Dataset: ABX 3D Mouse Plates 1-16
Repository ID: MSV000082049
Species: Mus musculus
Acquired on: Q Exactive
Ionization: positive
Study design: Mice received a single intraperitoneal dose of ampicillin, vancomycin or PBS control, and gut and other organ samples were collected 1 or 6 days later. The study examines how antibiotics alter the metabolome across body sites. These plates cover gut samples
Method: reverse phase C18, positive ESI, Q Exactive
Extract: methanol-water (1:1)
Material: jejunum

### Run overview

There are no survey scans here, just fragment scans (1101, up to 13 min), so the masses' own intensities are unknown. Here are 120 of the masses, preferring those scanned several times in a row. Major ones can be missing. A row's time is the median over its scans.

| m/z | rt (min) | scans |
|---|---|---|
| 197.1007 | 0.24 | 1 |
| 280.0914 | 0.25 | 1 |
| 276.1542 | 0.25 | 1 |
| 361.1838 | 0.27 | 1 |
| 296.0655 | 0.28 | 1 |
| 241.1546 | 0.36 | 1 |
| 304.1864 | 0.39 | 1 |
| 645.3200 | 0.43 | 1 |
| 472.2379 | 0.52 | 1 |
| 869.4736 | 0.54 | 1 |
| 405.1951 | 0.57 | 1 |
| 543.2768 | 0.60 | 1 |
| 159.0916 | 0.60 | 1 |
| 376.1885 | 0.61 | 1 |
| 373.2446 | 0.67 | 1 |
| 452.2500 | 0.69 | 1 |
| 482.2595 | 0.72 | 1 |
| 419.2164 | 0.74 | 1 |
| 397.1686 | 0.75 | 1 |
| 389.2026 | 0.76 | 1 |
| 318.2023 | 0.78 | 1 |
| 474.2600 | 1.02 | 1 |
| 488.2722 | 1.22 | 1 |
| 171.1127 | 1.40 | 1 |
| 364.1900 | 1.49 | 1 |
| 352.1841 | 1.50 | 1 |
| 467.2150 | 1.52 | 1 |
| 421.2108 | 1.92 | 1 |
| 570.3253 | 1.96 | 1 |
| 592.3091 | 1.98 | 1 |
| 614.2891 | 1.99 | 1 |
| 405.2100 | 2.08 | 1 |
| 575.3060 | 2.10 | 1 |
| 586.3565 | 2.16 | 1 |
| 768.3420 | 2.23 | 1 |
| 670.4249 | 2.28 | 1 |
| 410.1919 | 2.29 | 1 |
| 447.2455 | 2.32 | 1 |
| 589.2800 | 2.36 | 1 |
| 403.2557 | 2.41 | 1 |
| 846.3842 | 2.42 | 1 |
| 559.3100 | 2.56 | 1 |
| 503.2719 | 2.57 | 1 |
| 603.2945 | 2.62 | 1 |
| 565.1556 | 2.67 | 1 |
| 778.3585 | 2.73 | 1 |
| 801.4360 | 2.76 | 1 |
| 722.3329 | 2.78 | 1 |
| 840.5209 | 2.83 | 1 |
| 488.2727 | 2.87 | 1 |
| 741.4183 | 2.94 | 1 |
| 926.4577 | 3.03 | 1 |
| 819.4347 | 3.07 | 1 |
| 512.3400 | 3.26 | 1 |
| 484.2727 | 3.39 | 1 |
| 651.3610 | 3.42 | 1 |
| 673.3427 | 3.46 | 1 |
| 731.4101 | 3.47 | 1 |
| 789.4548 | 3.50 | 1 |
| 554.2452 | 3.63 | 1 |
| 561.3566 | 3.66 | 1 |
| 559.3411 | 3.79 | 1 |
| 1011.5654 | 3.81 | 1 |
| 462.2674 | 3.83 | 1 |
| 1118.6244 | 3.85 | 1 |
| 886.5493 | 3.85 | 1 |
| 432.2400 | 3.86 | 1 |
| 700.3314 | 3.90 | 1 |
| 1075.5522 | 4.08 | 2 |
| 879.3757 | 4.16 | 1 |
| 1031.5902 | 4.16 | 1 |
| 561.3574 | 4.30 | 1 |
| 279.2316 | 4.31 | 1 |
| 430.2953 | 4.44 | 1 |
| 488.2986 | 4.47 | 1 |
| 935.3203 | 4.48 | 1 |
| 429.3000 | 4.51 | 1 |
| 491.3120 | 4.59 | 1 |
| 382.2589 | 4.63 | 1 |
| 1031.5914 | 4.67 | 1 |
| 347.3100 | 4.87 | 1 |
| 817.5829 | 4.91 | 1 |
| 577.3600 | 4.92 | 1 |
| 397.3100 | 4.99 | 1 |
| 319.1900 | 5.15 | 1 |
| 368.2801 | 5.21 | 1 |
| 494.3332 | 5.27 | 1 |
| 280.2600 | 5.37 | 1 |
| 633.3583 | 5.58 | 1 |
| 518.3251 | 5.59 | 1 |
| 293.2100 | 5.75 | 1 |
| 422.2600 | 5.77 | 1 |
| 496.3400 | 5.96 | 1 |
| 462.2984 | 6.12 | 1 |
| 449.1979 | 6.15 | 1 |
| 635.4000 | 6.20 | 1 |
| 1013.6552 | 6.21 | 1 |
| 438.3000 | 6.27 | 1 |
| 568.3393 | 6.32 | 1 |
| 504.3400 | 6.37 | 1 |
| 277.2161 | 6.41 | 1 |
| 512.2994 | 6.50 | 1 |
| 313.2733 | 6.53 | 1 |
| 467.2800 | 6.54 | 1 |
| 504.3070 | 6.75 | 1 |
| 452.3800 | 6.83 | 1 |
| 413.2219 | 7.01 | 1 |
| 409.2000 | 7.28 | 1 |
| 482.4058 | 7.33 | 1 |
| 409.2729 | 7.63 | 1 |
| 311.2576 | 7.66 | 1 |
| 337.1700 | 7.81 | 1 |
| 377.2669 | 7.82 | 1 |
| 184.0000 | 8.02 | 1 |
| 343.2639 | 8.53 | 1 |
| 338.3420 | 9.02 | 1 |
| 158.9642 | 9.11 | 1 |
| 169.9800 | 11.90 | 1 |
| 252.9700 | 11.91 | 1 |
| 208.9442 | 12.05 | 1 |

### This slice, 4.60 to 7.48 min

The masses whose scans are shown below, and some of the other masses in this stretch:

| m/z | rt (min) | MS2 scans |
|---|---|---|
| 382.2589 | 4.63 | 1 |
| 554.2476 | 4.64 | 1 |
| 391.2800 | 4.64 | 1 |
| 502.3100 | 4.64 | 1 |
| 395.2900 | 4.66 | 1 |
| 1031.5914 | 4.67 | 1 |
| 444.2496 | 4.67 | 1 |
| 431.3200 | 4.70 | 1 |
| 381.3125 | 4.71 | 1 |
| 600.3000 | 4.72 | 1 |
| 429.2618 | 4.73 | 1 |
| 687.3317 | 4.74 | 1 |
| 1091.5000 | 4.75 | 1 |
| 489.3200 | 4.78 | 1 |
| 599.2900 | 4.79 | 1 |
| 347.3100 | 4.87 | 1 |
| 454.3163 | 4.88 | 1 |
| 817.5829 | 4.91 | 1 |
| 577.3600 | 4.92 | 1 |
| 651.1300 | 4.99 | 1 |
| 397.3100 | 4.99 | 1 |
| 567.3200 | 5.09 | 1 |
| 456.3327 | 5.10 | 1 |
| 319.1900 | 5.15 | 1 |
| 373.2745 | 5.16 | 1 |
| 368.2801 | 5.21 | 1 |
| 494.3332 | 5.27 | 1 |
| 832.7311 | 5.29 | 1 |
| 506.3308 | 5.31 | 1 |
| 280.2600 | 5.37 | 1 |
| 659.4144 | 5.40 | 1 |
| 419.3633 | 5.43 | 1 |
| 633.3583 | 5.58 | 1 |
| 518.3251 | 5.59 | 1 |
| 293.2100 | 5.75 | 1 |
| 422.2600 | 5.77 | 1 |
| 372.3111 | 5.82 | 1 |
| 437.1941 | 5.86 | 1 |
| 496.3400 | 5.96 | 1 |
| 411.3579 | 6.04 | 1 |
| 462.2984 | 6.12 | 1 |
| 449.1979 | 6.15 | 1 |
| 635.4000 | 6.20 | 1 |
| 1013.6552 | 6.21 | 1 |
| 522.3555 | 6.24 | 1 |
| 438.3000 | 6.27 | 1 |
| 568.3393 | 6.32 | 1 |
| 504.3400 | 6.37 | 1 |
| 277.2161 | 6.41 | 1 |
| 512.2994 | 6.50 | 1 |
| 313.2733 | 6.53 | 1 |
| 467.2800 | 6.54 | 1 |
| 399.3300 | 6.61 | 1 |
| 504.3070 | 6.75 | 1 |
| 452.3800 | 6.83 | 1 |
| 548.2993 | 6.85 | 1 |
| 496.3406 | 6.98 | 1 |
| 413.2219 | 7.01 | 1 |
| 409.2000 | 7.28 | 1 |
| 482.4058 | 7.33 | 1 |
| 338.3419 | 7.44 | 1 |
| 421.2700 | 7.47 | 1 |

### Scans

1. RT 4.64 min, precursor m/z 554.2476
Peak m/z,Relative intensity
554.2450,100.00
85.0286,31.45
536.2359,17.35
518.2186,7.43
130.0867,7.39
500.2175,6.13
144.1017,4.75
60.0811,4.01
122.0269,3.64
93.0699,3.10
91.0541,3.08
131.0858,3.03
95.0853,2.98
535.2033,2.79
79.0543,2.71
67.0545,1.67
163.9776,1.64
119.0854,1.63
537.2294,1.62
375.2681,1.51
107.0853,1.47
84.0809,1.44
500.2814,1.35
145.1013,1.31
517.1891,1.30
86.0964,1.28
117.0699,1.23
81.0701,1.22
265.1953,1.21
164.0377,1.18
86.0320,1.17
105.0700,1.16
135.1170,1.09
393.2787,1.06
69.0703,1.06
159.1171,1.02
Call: Losses from the precursor: 3 H2O to 500.2175. Small ions: 131.0858 C10H11+, 130.0867 C6H12NO2+, 119.0854 C9H11+, 95.0853 C7H11+, 93.0699 C7H9+, 91.0541 C7H7+, 85.0286 C4H5O2+, 79.0543 C6H7+, 67.0545 C5H7+, 60.0811 C3H10N+. Commonly read as 85.0286 (the acylcarnitine marker), though other structures fit. Tentative formulas, best first: C27H37N3NaO8+ 0.19; C23H41ClN3O10+ 0.08. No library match.

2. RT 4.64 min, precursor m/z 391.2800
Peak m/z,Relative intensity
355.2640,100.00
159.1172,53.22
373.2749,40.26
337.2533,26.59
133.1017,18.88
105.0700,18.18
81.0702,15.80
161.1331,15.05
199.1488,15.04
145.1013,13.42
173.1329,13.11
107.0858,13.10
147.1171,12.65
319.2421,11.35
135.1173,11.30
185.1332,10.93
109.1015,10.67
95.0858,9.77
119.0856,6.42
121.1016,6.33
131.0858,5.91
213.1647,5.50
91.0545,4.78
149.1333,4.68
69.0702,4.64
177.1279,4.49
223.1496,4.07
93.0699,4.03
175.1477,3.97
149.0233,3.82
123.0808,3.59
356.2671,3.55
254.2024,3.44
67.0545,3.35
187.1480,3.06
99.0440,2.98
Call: Small ions: 173.1329 C13H17+, 161.1331 C12H17+, 159.1172 C12H15+, 147.1171 C11H15+, 145.1013 C11H13+, 135.1173 C10H15+, 133.1017 C10H13+, 131.0858 C10H11+, 121.1016 C9H13+, 119.0856 C9H11+, 109.1015 C8H13+, 107.0858 C8H11+, 105.0700 C8H9+, 95.0858 C7H11+, 81.0702 C6H9+. No formula scored well. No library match.

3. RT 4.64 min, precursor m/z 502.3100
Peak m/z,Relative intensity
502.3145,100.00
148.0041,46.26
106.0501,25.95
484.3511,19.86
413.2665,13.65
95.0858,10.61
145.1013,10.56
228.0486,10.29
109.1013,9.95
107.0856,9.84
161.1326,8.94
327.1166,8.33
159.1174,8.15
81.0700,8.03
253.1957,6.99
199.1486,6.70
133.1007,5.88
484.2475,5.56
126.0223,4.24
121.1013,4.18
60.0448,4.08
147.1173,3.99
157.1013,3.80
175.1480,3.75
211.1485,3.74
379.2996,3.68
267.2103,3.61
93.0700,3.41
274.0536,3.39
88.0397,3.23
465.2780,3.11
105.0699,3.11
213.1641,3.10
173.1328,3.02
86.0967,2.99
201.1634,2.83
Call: Small ions: 173.1328 C13H17+, 161.1326 C12H17+, 159.1174 C12H15+, 157.1013 C12H13+, 147.1173 C11H15+, 145.1013 C11H13+, 133.1007 C10H13+, 121.1013 C9H13+, 109.1013 C8H13+, 107.0856 C8H11+, 106.0501 C3H8NO3+, 105.0699 C8H9+, 95.0858 C7H11+, 93.0700 C7H9+, 88.0397 C3H6NO2+, 86.0967 C5H12N+, 81.0700 C6H9+, 60.0448 C2H6NO+. No formula scored well. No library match.

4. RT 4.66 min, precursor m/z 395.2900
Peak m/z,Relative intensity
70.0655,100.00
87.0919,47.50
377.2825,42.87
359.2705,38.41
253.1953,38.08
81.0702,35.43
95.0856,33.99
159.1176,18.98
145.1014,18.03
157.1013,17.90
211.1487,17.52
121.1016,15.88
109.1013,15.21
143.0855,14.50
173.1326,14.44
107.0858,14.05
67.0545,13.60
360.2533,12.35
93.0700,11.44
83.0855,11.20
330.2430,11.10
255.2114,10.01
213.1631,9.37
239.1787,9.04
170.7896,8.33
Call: Losses from the precursor: H2O + NH3 to 360.2533, 2 H2O to 359.2705. Small ions: 173.1326 C13H17+, 159.1176 C12H15+, 157.1013 C12H13+, 145.1014 C11H13+, 143.0855 C11H11+, 121.1016 C9H13+, 109.1013 C8H13+, 107.0858 C8H11+, 95.0856 C7H11+, 93.0700 C7H9+, 87.0919 C4H11N2+, 83.0855 C6H11+, 81.0702 C6H9+, 70.0655 C4H8N+, 67.0545 C5H7+. Commonly read as 70.0655 (proline immonium), though other structures fit. No formula scored well. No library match.

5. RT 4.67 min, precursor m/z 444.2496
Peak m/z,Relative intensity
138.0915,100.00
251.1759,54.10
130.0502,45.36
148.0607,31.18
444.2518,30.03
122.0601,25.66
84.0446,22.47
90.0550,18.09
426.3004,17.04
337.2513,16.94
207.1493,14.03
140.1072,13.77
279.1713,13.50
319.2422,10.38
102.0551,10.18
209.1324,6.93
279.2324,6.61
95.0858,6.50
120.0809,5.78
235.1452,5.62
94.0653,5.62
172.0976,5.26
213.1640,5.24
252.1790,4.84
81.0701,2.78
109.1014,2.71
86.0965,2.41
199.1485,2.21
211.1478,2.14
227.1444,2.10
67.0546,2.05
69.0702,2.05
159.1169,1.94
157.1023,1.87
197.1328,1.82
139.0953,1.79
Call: Tentative formulas, best first: C24H34N3O5+ 0.63. If right, neutral C24H33N3O5, [M+H]+. Under C24H34N3O5+: peaks explained: 279.2324 C18H31O2+, 279.1713 C15H23N2O3+, 251.1759 C14H23N2O2+, 235.1452 C13H19N2O2+, 213.1640 C16H21+, 209.1324 C16H17+, 207.1493 C12H19N2O+, 172.0976 C8H14NO3+, 148.0607 C5H10NO4+, 140.1072 C8H14NO+, 138.0915 C8H12NO+, 130.0502 C5H8NO3+, 122.0601 C7H8NO+, 120.0809 C8H10N+, 102.0551 C4H8NO2+, 95.0858 C7H11+, 94.0653 C6H8N+, 90.0550 C3H8NO2+, 84.0446 C4H6NO+. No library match.

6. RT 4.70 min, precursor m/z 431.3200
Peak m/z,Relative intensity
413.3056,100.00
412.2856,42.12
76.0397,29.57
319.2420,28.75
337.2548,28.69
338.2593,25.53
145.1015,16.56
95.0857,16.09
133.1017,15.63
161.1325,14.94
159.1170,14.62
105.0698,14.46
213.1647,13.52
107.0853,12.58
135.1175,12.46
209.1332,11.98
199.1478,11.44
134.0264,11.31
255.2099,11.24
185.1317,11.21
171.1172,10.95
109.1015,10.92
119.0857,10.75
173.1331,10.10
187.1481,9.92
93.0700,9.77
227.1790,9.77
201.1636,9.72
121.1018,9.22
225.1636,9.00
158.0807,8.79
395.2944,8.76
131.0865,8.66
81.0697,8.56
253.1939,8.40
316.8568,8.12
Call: Ion formula probably C23H44NO6+. What was isolated is the M+1 isotope of that ion.

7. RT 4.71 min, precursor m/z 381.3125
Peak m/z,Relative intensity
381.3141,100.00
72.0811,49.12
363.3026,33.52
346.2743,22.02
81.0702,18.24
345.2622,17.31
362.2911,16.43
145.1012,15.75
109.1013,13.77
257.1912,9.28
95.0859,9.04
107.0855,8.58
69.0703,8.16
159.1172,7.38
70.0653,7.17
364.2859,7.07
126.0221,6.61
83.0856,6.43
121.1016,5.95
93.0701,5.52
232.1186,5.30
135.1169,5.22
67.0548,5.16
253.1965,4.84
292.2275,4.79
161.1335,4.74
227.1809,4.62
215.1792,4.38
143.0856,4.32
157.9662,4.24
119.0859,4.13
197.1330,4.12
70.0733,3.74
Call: Losses from the precursor: NH3 to 364.2859, H2O to 363.3026. Tentative formulas, best first: C22H41N2O3+ 0.84. If right, neutral C22H40N2O3, [M+H]+. Under C22H41N2O3+: fragments: 364.2859 C22H38NO3+, 363.3026 C22H39N2O2+, 346.2743 C22H36NO2+, 292.2275 C18H30NO2+, 253.1965 C19H25+, 197.1330 C15H17+, 161.1335 C12H17+, 159.1172 C12H15+, 145.1012 C11H13+, 143.0856 C11H11+, 135.1169 C10H15+, 121.1016 C9H13+, 119.0859 C9H11+, 109.1013 C8H13+, 107.0855 C8H11+, 95.0859 C7H11+, 93.0701 C7H9+, 83.0856 C6H11+, 81.0702 C6H9+, 72.0811 C4H10N+, 70.0653 C4H8N+, 69.0703 C5H9+, 67.0548 C5H7+. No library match.

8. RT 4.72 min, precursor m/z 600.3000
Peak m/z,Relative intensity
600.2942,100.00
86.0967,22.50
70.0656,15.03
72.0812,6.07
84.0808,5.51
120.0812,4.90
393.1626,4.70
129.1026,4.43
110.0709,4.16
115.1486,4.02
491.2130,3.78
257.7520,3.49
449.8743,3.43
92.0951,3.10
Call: Small ions: 120.0812 C8H10N+, 115.1486 C8H19+, 110.0709 C5H8N3+, 86.0967 C5H12N+, 84.0808 C5H10N+, 72.0812 C4H10N+, 70.0656 C4H8N+. Commonly read as 120.0812 (phenylalanine immonium), 110.0709 (histidine immonium), 86.0967 (leucine or isoleucine immonium), though other structures fit. No formula scored well. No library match.

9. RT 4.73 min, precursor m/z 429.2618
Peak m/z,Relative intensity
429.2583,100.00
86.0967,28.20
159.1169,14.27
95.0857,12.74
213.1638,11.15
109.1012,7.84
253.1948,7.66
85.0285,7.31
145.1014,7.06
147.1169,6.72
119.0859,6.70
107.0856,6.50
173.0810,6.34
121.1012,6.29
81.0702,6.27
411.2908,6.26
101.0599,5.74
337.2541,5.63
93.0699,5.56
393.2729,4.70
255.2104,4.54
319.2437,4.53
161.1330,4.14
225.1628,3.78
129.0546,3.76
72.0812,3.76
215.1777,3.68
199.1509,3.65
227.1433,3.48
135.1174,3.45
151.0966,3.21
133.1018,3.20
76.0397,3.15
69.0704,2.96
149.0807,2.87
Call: Small ions: 161.1330 C12H17+, 159.1169 C12H15+, 147.1169 C11H15+, 145.1014 C11H13+, 135.1174 C10H15+, 133.1018 C10H13+, 121.1012 C9H13+, 119.0859 C9H11+, 109.1012 C8H13+, 107.0856 C8H11+, 101.0599 C5H9O2+, 95.0857 C7H11+, 93.0699 C7H9+, 86.0967 C5H12N+, 85.0285 C4H5O2+, 81.0702 C6H9+, 76.0397 C2H6NO2+, 72.0812 C4H10N+, 69.0704 C5H9+. Commonly read as 86.0967 (leucine or isoleucine immonium), though other structures fit. No formula scored well. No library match.

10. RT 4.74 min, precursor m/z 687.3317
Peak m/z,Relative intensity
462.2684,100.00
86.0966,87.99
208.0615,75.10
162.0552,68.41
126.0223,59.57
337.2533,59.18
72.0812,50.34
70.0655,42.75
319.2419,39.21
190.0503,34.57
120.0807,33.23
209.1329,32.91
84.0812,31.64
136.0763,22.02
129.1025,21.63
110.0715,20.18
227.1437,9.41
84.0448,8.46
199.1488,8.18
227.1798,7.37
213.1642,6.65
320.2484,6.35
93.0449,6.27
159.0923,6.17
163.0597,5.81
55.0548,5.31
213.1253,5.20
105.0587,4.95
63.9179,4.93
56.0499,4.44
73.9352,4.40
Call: Small ions: 159.0923 C10H11N2+, 136.0763 C8H10NO+, 120.0807 C8H10N+, 110.0715 C5H8N3+, 93.0449 C5H5N2+, 86.0966 C5H12N+, 84.0812 C5H10N+, 84.0448 C4H6NO+, 72.0812 C4H10N+, 70.0655 C4H8N+, 55.0548 C4H7+. Commonly read as 136.0763 (tyrosine immonium), 120.0807 (phenylalanine immonium), 110.0715 (histidine immonium), though other structures fit. No formula scored well. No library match.

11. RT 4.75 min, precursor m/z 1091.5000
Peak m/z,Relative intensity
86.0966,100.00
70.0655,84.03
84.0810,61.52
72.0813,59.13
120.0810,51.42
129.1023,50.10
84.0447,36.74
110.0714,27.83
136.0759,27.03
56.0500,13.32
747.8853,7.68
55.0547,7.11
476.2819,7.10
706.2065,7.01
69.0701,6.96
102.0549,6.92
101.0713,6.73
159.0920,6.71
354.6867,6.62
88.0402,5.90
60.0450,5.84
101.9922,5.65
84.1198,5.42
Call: Small ions: 159.0920 C10H11N2+, 136.0759 C8H10NO+, 120.0810 C8H10N+, 110.0714 C5H8N3+, 102.0549 C4H8NO2+, 101.0713 C4H9N2O+, 88.0402 C3H6NO2+, 86.0966 C5H12N+, 84.0810 C5H10N+, 84.0447 C4H6NO+, 72.0813 C4H10N+, 70.0655 C4H8N+, 69.0701 C5H9+, 60.0450 C2H6NO+, 56.0500 C3H6N+, 55.0547 C4H7+. Commonly read as 136.0759 (tyrosine immonium), 120.0810 (phenylalanine immonium), 110.0714 (histidine immonium), though other structures fit. No formula scored well. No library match.

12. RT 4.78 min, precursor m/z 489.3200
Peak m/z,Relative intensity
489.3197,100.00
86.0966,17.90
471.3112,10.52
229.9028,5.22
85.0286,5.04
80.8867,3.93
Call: Losses from the precursor: H2O to 471.3112. Small ions: 86.0966 C5H12N+, 85.0286 C4H5O2+. Commonly read as 86.0966 (leucine or isoleucine immonium), though other structures fit. Tentative formulas, best first: C28H42N4NaO2+ 0.12. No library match.

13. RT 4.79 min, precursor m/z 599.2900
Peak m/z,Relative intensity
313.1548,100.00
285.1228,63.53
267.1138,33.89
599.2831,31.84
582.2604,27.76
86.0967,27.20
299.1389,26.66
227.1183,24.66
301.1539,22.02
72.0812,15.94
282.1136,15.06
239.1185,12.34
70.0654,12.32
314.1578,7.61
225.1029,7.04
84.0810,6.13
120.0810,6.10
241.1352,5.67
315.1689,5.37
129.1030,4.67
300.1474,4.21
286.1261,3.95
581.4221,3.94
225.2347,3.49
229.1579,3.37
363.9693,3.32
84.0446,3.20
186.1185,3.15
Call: C34H39N4O6+; most likely C34H38N4O6 as [M+H]+. No structure assigned.
Assigned peaks:
- 599.2831 = precursor
- 582.2604 = C34H36N3O6+ loss of NH3
- 313.1548 = C18H21N2O3+
- 301.1539 = C17H21N2O3+
- 299.1389 = C17H19N2O3+
- 285.1228 = C16H17N2O3+
- 282.1136 = C17H16NO3+
- 267.1138 = C16H15N2O2+
- 239.1185 = C15H15N2O+
- 227.1183 = C14H15N2O+
- 225.1029 = C14H13N2O+
- 120.0810 = C8H10N+
- 86.0967 = C5H12N+
- 84.0810 = C5H10N+
- 72.0812 = C4H10N+
- 70.0654 = C4H8N+
Candidates for C34H38N4O6 [M+H]+, with the chance of each:
- 11% C=CC1=C(C)C(=Cc2[nH]c(Cc3[nH]c(C=C4NC(=O)C(C)=C4C=C)c(C)c3CCC(=O)O)c(CCC(=O)OC)c2C)NC1=O
- 5% C=CC1=C(C)C(=O)NC1=Cc1[nH]c(Cc2[nH]c(C=C3NC(=O)C(C)=C3C=C)c(C)c2CCC(=O)OC)c(CCC(=O)O)c1C
- 5% C=CC1=C(C)C(=O)NC1=CC1=NC(C(C)c2[nH]c(C=C3NC(=O)C(C)=C3C=C)c(C)c2CCC(=O)O)C(CCC(=O)O)=C1C
- 79% not listed

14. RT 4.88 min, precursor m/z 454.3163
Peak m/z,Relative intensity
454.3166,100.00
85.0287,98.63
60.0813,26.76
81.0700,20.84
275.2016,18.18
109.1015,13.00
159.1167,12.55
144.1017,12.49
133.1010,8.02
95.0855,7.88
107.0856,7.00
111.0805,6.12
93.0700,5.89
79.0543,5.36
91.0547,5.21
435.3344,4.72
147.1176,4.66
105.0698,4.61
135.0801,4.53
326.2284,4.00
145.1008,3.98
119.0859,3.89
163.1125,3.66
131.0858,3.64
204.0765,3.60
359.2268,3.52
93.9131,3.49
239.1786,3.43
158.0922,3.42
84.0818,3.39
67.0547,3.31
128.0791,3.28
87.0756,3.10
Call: acylcarnitine; CAR 18:3;O2; C25H43NO6; [M+H]+.
Assigned peaks:
- 454.3166 = precursor
- 275.2016 = C18H27O2+
- 159.1167 = C12H15+
- 147.1176 = C11H15+
- 145.1008 = C11H13+
- 144.1017 = C7H14NO2+
- 135.0801 = C9H11O+
- 133.1010 = C10H13+
- 111.0805 = C7H11O+
- 109.1015 = C8H13+
- 107.0856 = C8H11+
- 105.0698 = C8H9+
- 95.0855 = C7H11+
- 93.0700 = C7H9+
- 91.0547 = C7H7+
- 85.0287 = C4H5O2+
- 81.0700 = C6H9+
- 79.0543 = C6H7+
- 60.0813 = C3H10N+

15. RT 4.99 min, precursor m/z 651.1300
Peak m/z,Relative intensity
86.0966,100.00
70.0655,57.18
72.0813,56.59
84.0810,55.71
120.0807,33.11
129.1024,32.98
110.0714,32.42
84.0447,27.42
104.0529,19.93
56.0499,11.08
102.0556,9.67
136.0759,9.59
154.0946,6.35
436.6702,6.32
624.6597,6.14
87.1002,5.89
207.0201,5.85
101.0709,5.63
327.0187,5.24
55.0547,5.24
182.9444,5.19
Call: Small ions: 136.0759 C8H10NO+, 120.0807 C8H10N+, 110.0714 C5H8N3+, 102.0556 C4H8NO2+, 101.0709 C4H9N2O+, 86.0966 C5H12N+, 84.0810 C5H10N+, 84.0447 C4H6NO+, 72.0813 C4H10N+, 70.0655 C4H8N+, 56.0499 C3H6N+, 55.0547 C4H7+. Commonly read as 120.0807 (phenylalanine immonium), 110.0714 (histidine immonium), 86.0966 (leucine or isoleucine immonium), though other structures fit. No formula scored well. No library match.

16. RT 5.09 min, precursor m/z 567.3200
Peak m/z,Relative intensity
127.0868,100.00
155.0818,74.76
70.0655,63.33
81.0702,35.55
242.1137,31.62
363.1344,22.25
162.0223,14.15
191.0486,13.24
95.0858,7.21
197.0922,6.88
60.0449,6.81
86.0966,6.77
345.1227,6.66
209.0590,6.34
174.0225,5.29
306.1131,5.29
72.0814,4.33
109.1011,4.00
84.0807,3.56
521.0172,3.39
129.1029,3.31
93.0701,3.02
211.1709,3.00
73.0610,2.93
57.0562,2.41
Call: C28H47N4O6S+; most likely C28H46N4O6S as [M+H]+. No structure assigned.
Assigned peaks:
- 363.1344 = C13H23N4O6S+
- 345.1227 = C13H21N4O5S+
- 242.1137 = C10H16N3O4+
- 209.0590 = C6H13N2O4S+
- 197.0922 = C9H13N2O3+
- 174.0225 = C6H8NO3S+
- 162.0223 = C5H8NO3S+
- 155.0818 = C7H11N2O2+
- 127.0868 = C6H11N2O+
- 95.0858 = C7H11+
- 86.0966 = C5H12N+
- 81.0702 = C6H9+
- 72.0814 = C4H10N+
- 70.0655 = C4H8N+
- 60.0449 = C2H6NO+
Candidates for C28H46N4O6S [M+H]+, with the chance of each:
- 18% CC(C)=CCCC(C)=CCCC(C)=CCSCC(NC(=O)C(CO)NC(=O)C1CCCN1C(=O)CN)C(=O)O (in silico)
- 82% not listed

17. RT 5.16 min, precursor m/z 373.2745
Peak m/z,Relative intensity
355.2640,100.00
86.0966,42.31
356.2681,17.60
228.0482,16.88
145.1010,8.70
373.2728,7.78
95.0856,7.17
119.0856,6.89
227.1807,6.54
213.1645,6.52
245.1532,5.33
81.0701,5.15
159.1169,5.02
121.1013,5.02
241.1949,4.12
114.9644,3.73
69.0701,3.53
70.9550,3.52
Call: Losses from the precursor: H2O to 355.2640. Small ions: 159.1169 C12H15+, 145.1010 C11H13+, 121.1013 C9H13+, 119.0856 C9H11+, 95.0856 C7H11+, 86.0966 C5H12N+, 81.0701 C6H9+. Commonly read as 86.0966 (leucine or isoleucine immonium), though other structures fit. No formula scored well. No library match.

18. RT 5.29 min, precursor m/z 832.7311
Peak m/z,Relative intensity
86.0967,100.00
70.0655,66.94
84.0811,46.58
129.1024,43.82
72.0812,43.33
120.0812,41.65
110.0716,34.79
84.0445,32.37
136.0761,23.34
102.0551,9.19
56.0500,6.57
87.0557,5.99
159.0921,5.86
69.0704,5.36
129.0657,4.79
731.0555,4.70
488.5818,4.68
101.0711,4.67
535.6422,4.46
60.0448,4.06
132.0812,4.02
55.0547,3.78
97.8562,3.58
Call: Small ions: 159.0921 C10H11N2+, 136.0761 C8H10NO+, 120.0812 C8H10N+, 110.0716 C5H8N3+, 102.0551 C4H8NO2+, 87.0557 C3H7N2O+, 86.0967 C5H12N+, 84.0811 C5H10N+, 84.0445 C4H6NO+, 72.0812 C4H10N+, 70.0655 C4H8N+, 69.0704 C5H9+, 56.0500 C3H6N+. Commonly read as 136.0761 (tyrosine immonium), 120.0812 (phenylalanine immonium), 110.0716 (histidine immonium), though other structures fit. No formula scored well. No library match.

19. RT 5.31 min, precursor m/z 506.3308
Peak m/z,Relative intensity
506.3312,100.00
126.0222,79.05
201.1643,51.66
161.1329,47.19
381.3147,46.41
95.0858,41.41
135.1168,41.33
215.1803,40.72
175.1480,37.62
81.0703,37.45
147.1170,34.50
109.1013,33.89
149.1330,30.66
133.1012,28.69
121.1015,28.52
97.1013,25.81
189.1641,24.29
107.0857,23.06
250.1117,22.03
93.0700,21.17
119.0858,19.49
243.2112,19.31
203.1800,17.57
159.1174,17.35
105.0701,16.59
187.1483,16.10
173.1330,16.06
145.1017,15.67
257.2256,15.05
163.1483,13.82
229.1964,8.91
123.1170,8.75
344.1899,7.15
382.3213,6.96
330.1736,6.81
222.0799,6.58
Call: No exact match. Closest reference: Tauro-Obeticholic acid, CCC1C(O)C2C3CCC(C(C)CCC(=O)NCCS(=O)(=O)O)C3(C)CCC2C2(C)CCC(O)CC12 ([M+H-2H2O]+ 492.3142), shifted by +14.0157 (+CH2). That gives C29H48NO4S+. Treat the relationship as a lead only.
Assigned peaks:
- 506.3312 = precursor
- 381.3147 = C27H41O+
- 257.2256 = C19H29+
- 243.2112 = C18H27+
- 229.1964 = C17H25+
- 222.0799 = C8H16NO4S+
- 203.1800 = C15H23+
- 201.1643 = C15H21+
- 189.1641 = C14H21+
- 187.1483 = C14H19+
- 175.1480 = C13H19+
- 173.1330 = C13H17+
- 163.1483 = C12H19+
- 161.1329 = C12H17+
- 159.1174 = C12H15+
- 149.1330 = C11H17+
- 147.1170 = C11H15+
- 145.1017 = C11H13+
- 135.1168 = C10H15+
- 133.1012 = C10H13+
- 126.0222 = C2H8NO3S+
- 123.1170 = C9H15+
- 121.1015 = C9H13+
- 119.0858 = C9H11+
- 109.1013 = C8H13+
- 107.0857 = C8H11+
- 105.0701 = C8H9+
- 97.1013 = C7H13+
- 95.0858 = C7H11+
- 93.0700 = C7H9+
- 81.0703 = C6H9+

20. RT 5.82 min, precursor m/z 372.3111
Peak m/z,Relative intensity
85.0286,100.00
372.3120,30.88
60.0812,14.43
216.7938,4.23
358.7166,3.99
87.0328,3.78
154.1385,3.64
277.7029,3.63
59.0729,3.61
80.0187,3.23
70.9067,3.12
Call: Ion formula C21H42NO4+; adduct and structure open.
Assigned peaks:
- 372.3120 = precursor
- 85.0286 = C4H5O2+
- 60.0812 = C3H10N+

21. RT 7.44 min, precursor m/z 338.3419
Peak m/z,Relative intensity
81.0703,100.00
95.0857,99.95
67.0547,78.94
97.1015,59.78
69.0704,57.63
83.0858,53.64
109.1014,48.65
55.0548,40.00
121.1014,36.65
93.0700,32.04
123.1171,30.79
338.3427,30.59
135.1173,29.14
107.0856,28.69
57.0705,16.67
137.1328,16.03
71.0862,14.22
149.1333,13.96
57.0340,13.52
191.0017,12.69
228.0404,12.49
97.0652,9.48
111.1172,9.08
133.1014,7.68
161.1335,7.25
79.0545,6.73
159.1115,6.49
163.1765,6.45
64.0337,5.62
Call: Ion formula C22H44NO+; adduct and structure open.
Assigned peaks:
- 338.3427 = precursor
- 161.1335 = C12H17+
- 149.1333 = C11H17+
- 137.1328 = C10H17+
- 135.1173 = C10H15+
- 133.1014 = C10H13+
- 123.1171 = C9H15+
- 121.1014 = C9H13+
- 111.1172 = C8H15+
- 109.1014 = C8H13+
- 107.0856 = C8H11+
- 97.1015 = C7H13+
- 97.0652 = C6H9O+
- 95.0857 = C7H11+
- 93.0700 = C7H9+
- 83.0858 = C6H11+
- 81.0703 = C6H9+
- 79.0545 = C6H7+
- 71.0862 = C5H11+
- 69.0704 = C5H9+
- 67.0547 = C5H7+
- 57.0705 = C4H9+
- 57.0340 = C3H5O+
- 55.0548 = C4H7+

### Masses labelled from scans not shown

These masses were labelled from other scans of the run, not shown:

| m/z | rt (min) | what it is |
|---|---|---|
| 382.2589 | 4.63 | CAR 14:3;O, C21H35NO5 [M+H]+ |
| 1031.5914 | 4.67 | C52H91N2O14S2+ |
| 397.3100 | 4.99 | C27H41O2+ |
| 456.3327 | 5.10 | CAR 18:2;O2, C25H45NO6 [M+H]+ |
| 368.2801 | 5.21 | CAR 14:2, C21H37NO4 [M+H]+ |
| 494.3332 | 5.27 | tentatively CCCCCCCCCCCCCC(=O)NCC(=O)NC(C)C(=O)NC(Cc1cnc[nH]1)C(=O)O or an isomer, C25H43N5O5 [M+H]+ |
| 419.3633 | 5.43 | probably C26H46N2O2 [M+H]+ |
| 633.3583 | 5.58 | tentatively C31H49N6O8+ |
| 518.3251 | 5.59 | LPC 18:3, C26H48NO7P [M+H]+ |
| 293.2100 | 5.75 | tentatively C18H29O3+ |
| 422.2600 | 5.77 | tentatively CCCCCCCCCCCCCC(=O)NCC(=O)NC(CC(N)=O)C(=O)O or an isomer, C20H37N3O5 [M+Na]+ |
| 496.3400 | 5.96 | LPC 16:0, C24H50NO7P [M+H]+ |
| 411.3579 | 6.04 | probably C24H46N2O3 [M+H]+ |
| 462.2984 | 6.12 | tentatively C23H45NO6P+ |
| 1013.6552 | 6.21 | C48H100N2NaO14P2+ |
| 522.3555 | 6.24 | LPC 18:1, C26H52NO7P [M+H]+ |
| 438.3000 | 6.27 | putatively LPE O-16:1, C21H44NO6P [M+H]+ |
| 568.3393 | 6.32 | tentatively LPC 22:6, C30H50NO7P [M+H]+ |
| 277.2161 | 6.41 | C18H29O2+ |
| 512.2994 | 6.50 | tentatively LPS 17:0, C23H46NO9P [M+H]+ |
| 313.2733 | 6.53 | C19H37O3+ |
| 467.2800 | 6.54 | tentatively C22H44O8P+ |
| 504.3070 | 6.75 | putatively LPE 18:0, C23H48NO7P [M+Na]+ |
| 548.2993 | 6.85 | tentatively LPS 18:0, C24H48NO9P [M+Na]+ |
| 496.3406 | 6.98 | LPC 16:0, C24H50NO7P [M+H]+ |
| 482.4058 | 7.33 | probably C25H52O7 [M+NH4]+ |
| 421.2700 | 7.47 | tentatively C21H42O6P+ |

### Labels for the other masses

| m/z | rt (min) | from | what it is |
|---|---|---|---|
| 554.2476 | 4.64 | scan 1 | unknown |
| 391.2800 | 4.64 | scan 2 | unknown |
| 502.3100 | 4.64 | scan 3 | unknown |
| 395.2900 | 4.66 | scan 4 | unknown |
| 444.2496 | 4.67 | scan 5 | unknown |
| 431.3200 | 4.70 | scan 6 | perhaps an isotope peak of C23H44NO6+ |
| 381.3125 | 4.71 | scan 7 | unknown |
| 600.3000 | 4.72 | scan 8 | unknown |
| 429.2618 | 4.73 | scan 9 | unknown |
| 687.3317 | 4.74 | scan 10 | unknown |
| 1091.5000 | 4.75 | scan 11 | unknown |
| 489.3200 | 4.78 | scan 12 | unknown |
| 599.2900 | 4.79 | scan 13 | probably C34H38N4O6 [M+H]+ |
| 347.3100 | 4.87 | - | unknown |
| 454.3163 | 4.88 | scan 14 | CAR 18:3;O2, C25H43NO6 [M+H]+ |
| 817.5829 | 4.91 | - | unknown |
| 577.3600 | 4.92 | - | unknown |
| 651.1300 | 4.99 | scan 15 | unknown |
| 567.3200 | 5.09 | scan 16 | probably C28H46N4O6S [M+H]+ |
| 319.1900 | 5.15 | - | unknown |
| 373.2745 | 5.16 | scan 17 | unknown |
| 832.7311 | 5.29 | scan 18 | unknown |
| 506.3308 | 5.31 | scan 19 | C29H48NO4S+ |
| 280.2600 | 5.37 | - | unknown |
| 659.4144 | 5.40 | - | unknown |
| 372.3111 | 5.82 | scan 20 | C21H42NO4+ |
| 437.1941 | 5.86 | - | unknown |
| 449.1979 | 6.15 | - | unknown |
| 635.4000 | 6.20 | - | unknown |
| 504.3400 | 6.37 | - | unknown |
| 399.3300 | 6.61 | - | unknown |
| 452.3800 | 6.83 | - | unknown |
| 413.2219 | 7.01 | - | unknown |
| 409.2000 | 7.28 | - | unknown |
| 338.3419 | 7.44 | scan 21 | C22H44NO+ |